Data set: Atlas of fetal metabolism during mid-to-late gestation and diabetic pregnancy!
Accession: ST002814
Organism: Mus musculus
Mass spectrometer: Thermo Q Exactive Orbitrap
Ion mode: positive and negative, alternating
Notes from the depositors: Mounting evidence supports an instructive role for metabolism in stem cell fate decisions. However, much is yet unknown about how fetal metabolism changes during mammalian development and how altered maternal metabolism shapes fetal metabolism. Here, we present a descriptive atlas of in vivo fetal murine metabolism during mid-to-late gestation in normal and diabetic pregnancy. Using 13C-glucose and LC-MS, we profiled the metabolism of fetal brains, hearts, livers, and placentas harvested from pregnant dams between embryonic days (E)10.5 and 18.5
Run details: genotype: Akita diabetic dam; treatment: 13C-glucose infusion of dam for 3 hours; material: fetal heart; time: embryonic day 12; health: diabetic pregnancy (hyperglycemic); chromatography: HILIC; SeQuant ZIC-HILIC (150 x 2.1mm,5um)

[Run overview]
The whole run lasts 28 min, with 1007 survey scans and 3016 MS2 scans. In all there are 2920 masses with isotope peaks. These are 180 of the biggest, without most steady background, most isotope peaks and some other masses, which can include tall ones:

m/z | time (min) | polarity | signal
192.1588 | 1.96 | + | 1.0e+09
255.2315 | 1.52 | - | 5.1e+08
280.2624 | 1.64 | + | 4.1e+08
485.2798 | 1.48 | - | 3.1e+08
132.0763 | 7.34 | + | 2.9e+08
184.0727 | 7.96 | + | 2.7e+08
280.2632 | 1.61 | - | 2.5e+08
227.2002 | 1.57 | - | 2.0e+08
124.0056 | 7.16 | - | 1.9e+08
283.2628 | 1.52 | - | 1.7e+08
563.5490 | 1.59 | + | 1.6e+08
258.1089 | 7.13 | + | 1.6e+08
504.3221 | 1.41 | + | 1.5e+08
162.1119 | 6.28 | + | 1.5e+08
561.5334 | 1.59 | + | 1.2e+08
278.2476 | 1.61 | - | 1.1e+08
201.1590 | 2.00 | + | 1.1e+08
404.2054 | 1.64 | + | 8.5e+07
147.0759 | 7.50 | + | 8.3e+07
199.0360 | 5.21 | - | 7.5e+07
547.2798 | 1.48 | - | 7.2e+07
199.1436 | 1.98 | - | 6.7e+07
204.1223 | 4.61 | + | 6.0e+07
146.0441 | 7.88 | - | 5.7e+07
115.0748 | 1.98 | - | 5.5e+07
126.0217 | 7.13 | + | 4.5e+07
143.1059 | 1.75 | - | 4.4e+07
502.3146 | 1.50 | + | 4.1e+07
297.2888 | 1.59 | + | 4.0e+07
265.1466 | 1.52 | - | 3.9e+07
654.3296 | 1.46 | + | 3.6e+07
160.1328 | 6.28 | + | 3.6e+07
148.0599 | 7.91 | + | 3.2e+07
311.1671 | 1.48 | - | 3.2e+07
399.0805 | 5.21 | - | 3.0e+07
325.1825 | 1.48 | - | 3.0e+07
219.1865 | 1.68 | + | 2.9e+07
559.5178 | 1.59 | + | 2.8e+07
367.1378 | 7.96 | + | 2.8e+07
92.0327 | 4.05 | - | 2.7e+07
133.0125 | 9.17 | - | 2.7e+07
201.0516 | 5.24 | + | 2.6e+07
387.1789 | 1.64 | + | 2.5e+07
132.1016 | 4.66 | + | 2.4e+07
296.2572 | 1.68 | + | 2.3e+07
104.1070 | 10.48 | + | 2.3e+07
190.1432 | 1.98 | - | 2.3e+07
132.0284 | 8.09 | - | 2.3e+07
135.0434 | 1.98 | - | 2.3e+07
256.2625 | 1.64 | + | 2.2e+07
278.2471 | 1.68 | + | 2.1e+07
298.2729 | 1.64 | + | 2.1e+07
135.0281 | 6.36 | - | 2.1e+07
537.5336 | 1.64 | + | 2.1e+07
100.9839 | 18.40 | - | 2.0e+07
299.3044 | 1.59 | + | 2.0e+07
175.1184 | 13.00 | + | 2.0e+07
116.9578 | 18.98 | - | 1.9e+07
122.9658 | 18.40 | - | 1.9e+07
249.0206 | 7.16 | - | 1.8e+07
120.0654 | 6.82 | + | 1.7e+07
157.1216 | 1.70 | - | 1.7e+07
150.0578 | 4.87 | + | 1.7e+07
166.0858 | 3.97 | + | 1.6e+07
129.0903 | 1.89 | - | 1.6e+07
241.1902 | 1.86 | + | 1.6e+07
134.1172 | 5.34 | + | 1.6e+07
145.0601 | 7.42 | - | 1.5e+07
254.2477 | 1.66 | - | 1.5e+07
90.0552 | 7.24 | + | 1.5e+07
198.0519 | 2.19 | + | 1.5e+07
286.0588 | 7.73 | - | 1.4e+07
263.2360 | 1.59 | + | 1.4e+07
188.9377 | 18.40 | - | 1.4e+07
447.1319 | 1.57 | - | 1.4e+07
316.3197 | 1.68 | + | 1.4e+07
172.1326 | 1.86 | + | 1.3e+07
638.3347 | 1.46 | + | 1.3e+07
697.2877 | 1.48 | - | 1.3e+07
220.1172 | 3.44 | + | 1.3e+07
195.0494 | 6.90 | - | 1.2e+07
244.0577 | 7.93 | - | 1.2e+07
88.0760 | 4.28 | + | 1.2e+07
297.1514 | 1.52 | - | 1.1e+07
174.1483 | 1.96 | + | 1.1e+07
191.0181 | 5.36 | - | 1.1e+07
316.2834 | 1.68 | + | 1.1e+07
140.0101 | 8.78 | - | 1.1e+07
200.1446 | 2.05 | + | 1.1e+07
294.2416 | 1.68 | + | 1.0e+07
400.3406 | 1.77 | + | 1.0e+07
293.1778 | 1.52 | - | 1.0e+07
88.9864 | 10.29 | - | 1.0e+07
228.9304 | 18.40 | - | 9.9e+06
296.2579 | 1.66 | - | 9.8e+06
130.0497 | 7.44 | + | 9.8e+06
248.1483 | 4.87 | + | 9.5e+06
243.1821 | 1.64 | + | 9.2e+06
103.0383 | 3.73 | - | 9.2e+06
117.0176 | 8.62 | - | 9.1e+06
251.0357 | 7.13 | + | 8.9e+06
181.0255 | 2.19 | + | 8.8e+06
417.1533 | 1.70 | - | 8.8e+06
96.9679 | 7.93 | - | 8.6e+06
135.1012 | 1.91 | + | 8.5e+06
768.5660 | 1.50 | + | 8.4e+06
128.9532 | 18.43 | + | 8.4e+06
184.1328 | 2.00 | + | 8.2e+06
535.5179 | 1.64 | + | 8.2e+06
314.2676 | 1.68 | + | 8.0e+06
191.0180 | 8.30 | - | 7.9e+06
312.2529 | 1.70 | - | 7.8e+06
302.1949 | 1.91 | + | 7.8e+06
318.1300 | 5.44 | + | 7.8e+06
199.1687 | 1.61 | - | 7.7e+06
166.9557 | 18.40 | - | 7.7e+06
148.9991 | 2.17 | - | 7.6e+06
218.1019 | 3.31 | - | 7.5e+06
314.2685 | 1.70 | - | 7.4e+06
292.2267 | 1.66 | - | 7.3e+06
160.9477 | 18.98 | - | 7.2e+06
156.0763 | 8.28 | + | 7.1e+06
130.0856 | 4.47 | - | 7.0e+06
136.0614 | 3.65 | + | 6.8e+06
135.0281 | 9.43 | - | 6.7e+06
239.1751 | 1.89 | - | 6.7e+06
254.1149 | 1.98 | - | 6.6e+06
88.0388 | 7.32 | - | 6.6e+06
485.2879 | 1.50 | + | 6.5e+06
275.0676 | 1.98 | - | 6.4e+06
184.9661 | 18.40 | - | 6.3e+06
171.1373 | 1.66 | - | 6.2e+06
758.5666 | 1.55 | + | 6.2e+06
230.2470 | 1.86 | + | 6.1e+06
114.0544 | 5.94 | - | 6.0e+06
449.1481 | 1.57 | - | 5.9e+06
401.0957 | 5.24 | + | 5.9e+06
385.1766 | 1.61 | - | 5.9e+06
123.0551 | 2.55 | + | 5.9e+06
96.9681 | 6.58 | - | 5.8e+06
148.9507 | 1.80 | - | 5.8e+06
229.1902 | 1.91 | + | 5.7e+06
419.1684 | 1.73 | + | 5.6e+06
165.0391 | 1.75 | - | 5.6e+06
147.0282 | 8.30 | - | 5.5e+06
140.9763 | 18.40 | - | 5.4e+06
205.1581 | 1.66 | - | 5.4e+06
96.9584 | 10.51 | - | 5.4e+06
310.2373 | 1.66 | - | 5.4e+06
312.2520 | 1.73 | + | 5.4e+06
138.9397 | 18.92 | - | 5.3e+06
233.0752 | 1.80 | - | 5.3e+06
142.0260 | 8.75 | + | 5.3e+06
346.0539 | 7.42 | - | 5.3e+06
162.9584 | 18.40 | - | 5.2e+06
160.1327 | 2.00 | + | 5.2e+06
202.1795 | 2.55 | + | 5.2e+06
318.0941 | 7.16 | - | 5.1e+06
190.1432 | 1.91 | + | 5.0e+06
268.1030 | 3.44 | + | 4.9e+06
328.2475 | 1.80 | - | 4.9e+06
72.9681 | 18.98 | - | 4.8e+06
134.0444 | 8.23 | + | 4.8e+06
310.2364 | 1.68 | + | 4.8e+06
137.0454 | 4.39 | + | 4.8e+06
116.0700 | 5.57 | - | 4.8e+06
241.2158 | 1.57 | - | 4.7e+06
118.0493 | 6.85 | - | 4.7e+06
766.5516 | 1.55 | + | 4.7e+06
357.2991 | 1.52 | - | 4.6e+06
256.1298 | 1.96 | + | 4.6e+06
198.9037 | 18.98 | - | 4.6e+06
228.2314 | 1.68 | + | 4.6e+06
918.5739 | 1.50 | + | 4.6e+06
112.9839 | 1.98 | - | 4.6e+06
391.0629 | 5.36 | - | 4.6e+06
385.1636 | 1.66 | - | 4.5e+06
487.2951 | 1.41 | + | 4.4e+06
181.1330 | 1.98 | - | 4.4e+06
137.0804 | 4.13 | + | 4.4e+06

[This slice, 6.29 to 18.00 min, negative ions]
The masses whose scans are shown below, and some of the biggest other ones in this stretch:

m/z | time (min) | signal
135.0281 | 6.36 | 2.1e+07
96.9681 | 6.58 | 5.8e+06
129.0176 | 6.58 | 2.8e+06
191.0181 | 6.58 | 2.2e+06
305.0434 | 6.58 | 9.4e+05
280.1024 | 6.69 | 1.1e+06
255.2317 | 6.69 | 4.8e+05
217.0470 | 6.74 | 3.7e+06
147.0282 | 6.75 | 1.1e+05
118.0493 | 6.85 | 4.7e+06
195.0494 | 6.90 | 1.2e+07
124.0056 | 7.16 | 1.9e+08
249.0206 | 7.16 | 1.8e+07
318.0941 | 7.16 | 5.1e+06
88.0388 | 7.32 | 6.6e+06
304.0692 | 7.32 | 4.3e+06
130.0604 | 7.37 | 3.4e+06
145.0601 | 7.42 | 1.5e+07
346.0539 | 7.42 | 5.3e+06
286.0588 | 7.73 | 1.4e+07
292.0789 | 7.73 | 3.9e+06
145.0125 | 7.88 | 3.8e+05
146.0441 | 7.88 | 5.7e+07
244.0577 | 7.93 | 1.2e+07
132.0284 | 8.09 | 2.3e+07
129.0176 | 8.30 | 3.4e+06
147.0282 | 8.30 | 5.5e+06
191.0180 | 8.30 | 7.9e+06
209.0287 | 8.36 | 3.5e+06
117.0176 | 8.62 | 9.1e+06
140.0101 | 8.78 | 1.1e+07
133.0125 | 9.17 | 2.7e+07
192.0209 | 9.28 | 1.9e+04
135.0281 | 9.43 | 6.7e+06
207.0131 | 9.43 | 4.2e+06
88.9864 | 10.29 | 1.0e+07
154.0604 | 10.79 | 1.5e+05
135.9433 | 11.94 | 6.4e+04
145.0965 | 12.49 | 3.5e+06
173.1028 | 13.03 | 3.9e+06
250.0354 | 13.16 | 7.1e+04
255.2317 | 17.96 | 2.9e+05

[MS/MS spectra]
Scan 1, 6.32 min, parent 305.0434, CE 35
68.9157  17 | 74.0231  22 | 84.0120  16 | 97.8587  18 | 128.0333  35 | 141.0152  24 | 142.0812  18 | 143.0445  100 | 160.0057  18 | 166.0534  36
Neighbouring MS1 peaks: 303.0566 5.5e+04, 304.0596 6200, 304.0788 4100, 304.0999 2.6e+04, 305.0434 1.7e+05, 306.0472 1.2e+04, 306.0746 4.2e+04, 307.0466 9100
Tentative composition C10H13N2O7S-. A better scan would help confirm this.

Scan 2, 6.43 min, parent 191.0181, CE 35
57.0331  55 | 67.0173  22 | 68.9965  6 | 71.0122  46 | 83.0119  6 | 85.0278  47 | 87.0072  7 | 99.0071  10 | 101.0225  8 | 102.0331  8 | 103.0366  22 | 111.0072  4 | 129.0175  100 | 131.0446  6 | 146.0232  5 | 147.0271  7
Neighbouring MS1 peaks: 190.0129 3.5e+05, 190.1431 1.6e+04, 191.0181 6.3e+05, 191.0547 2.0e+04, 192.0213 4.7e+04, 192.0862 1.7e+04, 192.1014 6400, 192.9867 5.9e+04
The ion is C6H7O7-. Some main peaks are unassigned, so the spectrum may be mixed.

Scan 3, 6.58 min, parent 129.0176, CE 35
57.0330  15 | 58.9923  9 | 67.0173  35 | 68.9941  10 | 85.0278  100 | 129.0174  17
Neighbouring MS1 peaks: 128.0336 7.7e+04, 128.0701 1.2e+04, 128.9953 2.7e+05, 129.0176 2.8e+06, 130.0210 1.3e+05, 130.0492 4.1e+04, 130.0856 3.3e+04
Tentative composition C5H5O4-.

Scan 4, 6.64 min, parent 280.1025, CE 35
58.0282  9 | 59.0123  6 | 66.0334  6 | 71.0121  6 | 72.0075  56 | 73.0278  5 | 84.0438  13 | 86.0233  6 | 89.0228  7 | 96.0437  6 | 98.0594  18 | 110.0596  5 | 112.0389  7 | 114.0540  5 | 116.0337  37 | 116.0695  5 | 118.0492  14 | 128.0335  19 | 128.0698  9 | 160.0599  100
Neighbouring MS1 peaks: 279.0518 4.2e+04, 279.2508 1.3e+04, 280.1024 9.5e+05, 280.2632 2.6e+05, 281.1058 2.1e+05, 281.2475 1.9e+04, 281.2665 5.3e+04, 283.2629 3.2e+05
C10H18NO8-; most likely C10H19NO8 as [M-H]-. No structure assigned.

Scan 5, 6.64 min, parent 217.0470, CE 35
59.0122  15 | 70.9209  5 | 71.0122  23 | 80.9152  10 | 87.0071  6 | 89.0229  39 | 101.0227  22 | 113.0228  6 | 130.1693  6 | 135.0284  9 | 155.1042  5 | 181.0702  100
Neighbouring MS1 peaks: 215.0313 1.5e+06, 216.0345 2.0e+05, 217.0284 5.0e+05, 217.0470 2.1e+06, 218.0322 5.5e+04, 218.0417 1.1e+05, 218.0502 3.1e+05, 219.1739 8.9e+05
Tentatively Mannitol, OCC(O)C(O)C(O)C(O)CO or a related isomer (C6H14O6, [M+Cl]-). Some main peaks are unassigned, so the spectrum may be mixed.

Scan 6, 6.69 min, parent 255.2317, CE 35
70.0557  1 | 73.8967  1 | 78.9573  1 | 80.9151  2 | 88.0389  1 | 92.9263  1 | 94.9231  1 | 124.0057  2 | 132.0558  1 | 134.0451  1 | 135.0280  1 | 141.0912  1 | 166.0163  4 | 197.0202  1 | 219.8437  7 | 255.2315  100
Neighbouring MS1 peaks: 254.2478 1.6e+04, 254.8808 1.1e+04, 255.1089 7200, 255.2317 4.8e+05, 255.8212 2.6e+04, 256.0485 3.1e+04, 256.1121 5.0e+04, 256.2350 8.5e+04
Tentative composition C16H31O2-. A better scan would help confirm this.

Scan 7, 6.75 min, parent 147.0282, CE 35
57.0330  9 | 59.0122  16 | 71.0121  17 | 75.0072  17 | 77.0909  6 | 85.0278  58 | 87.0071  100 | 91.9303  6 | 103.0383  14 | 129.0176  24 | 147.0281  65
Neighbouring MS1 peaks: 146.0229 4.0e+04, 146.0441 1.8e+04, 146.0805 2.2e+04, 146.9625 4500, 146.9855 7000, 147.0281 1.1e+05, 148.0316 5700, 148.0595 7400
Neutral losses: H2O to 129.0176, CO2 to 103.0383, C2H4O2 to 87.0071.

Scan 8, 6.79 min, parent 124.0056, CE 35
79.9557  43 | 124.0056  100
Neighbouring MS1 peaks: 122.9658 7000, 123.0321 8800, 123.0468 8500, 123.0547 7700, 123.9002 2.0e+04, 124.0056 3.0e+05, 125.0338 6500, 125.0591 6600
Likely inorganic or metal-containing ion. (p = 0.80)

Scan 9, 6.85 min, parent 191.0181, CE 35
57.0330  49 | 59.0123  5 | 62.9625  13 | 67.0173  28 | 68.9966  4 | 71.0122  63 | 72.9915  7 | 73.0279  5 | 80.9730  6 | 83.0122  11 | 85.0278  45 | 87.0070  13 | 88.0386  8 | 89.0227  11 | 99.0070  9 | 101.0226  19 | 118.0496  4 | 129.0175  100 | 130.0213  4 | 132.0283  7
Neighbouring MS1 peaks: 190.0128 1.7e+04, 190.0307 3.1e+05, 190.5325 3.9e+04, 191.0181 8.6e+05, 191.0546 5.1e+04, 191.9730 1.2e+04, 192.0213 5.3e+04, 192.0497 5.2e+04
The ion is C6H7O7-. Some main peaks are unassigned, so the spectrum may be mixed.

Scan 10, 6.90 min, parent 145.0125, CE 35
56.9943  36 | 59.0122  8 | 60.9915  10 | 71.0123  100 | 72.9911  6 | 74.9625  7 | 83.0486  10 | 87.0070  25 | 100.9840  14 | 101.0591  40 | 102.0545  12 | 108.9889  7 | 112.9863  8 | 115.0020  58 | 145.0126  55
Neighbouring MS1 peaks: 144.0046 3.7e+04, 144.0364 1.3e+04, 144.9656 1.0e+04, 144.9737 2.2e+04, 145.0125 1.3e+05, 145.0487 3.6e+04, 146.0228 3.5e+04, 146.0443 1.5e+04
Neutral losses: CH2O to 115.0020, C2H2O3 to 71.0123.

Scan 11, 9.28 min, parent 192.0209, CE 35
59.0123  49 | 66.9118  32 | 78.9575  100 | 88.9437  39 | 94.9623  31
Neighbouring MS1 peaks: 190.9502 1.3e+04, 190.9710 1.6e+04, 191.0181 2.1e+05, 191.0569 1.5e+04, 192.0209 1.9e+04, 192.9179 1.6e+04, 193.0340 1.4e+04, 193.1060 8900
Likely inorganic or metal-containing ion. (p = 0.65)

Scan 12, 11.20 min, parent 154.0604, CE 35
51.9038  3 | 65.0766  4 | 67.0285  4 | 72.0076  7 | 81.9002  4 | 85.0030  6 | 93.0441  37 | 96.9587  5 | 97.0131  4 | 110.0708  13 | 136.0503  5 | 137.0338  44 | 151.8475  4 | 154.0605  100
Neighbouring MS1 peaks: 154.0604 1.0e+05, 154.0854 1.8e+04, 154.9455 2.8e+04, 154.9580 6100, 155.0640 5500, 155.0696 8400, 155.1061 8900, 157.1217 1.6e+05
Neutral losses: NH3 to 137.0338, H2O to 136.0503, CO2 to 110.0708.

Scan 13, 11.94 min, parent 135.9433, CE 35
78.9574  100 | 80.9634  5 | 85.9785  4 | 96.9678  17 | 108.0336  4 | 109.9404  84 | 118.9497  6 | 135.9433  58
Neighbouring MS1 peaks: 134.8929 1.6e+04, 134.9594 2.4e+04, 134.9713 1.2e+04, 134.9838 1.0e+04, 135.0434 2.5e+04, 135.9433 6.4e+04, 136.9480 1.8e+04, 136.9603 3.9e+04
Likely inorganic or metal-containing ion. (p = 0.80)

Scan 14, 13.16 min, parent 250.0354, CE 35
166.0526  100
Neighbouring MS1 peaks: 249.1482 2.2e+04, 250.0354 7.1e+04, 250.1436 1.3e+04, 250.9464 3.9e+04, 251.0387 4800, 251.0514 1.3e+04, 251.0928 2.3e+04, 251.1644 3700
Tentative formulas, best first: C8H9FNO7- 0.87. If right, neutral C8H10FNO7, [M-H]-.

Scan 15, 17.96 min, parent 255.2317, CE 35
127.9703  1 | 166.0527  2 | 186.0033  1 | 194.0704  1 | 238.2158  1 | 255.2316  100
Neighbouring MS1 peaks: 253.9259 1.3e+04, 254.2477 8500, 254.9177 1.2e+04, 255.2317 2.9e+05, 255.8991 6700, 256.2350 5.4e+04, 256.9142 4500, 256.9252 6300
Tentative composition C16H31O2-.

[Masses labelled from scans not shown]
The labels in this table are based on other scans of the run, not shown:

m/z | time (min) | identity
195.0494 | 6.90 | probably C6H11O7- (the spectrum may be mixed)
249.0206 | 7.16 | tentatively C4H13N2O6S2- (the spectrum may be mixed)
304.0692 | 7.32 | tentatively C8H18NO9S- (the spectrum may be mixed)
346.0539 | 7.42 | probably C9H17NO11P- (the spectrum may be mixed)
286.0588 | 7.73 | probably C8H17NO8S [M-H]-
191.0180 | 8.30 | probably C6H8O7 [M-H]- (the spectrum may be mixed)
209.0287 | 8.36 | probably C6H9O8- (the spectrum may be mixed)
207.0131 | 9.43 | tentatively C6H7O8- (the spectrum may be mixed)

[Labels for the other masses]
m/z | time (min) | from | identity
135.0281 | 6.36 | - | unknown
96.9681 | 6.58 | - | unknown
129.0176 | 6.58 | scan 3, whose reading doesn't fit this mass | unknown
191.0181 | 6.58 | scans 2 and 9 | probably C6H7O7- (the spectrum may be mixed)
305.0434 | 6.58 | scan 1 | tentatively C10H13N2O7S-
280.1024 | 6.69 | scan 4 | probably C10H19NO8 [M-H]-
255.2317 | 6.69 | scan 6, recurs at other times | tentatively C16H31O2- (perhaps background, or a peak's tail)
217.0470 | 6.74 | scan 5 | tentatively Mannitol or an isomer, C6H14O6 [M+Cl]- (the spectrum may be mixed)
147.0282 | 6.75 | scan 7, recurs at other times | unknown (perhaps background, or a peak's tail)
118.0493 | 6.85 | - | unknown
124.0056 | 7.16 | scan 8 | probably an inorganic or metal-containing ion
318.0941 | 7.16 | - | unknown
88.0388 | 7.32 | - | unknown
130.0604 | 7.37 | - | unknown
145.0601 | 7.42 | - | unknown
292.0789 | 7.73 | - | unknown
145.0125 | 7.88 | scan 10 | unknown
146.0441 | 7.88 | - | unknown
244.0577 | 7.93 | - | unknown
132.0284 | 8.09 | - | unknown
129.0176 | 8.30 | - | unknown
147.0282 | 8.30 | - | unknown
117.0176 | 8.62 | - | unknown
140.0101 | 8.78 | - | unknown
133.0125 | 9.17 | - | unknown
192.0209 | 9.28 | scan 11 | probably an inorganic or metal-containing ion
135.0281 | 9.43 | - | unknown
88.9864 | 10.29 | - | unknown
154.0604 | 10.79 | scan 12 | unknown
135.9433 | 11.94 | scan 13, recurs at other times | probably an inorganic or metal-containing ion (perhaps background, or a peak's tail)
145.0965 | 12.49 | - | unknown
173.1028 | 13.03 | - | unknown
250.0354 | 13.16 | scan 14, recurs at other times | unknown (perhaps background, or a peak's tail)
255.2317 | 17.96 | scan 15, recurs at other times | tentatively C16H31O2- (perhaps background, or a peak's tail)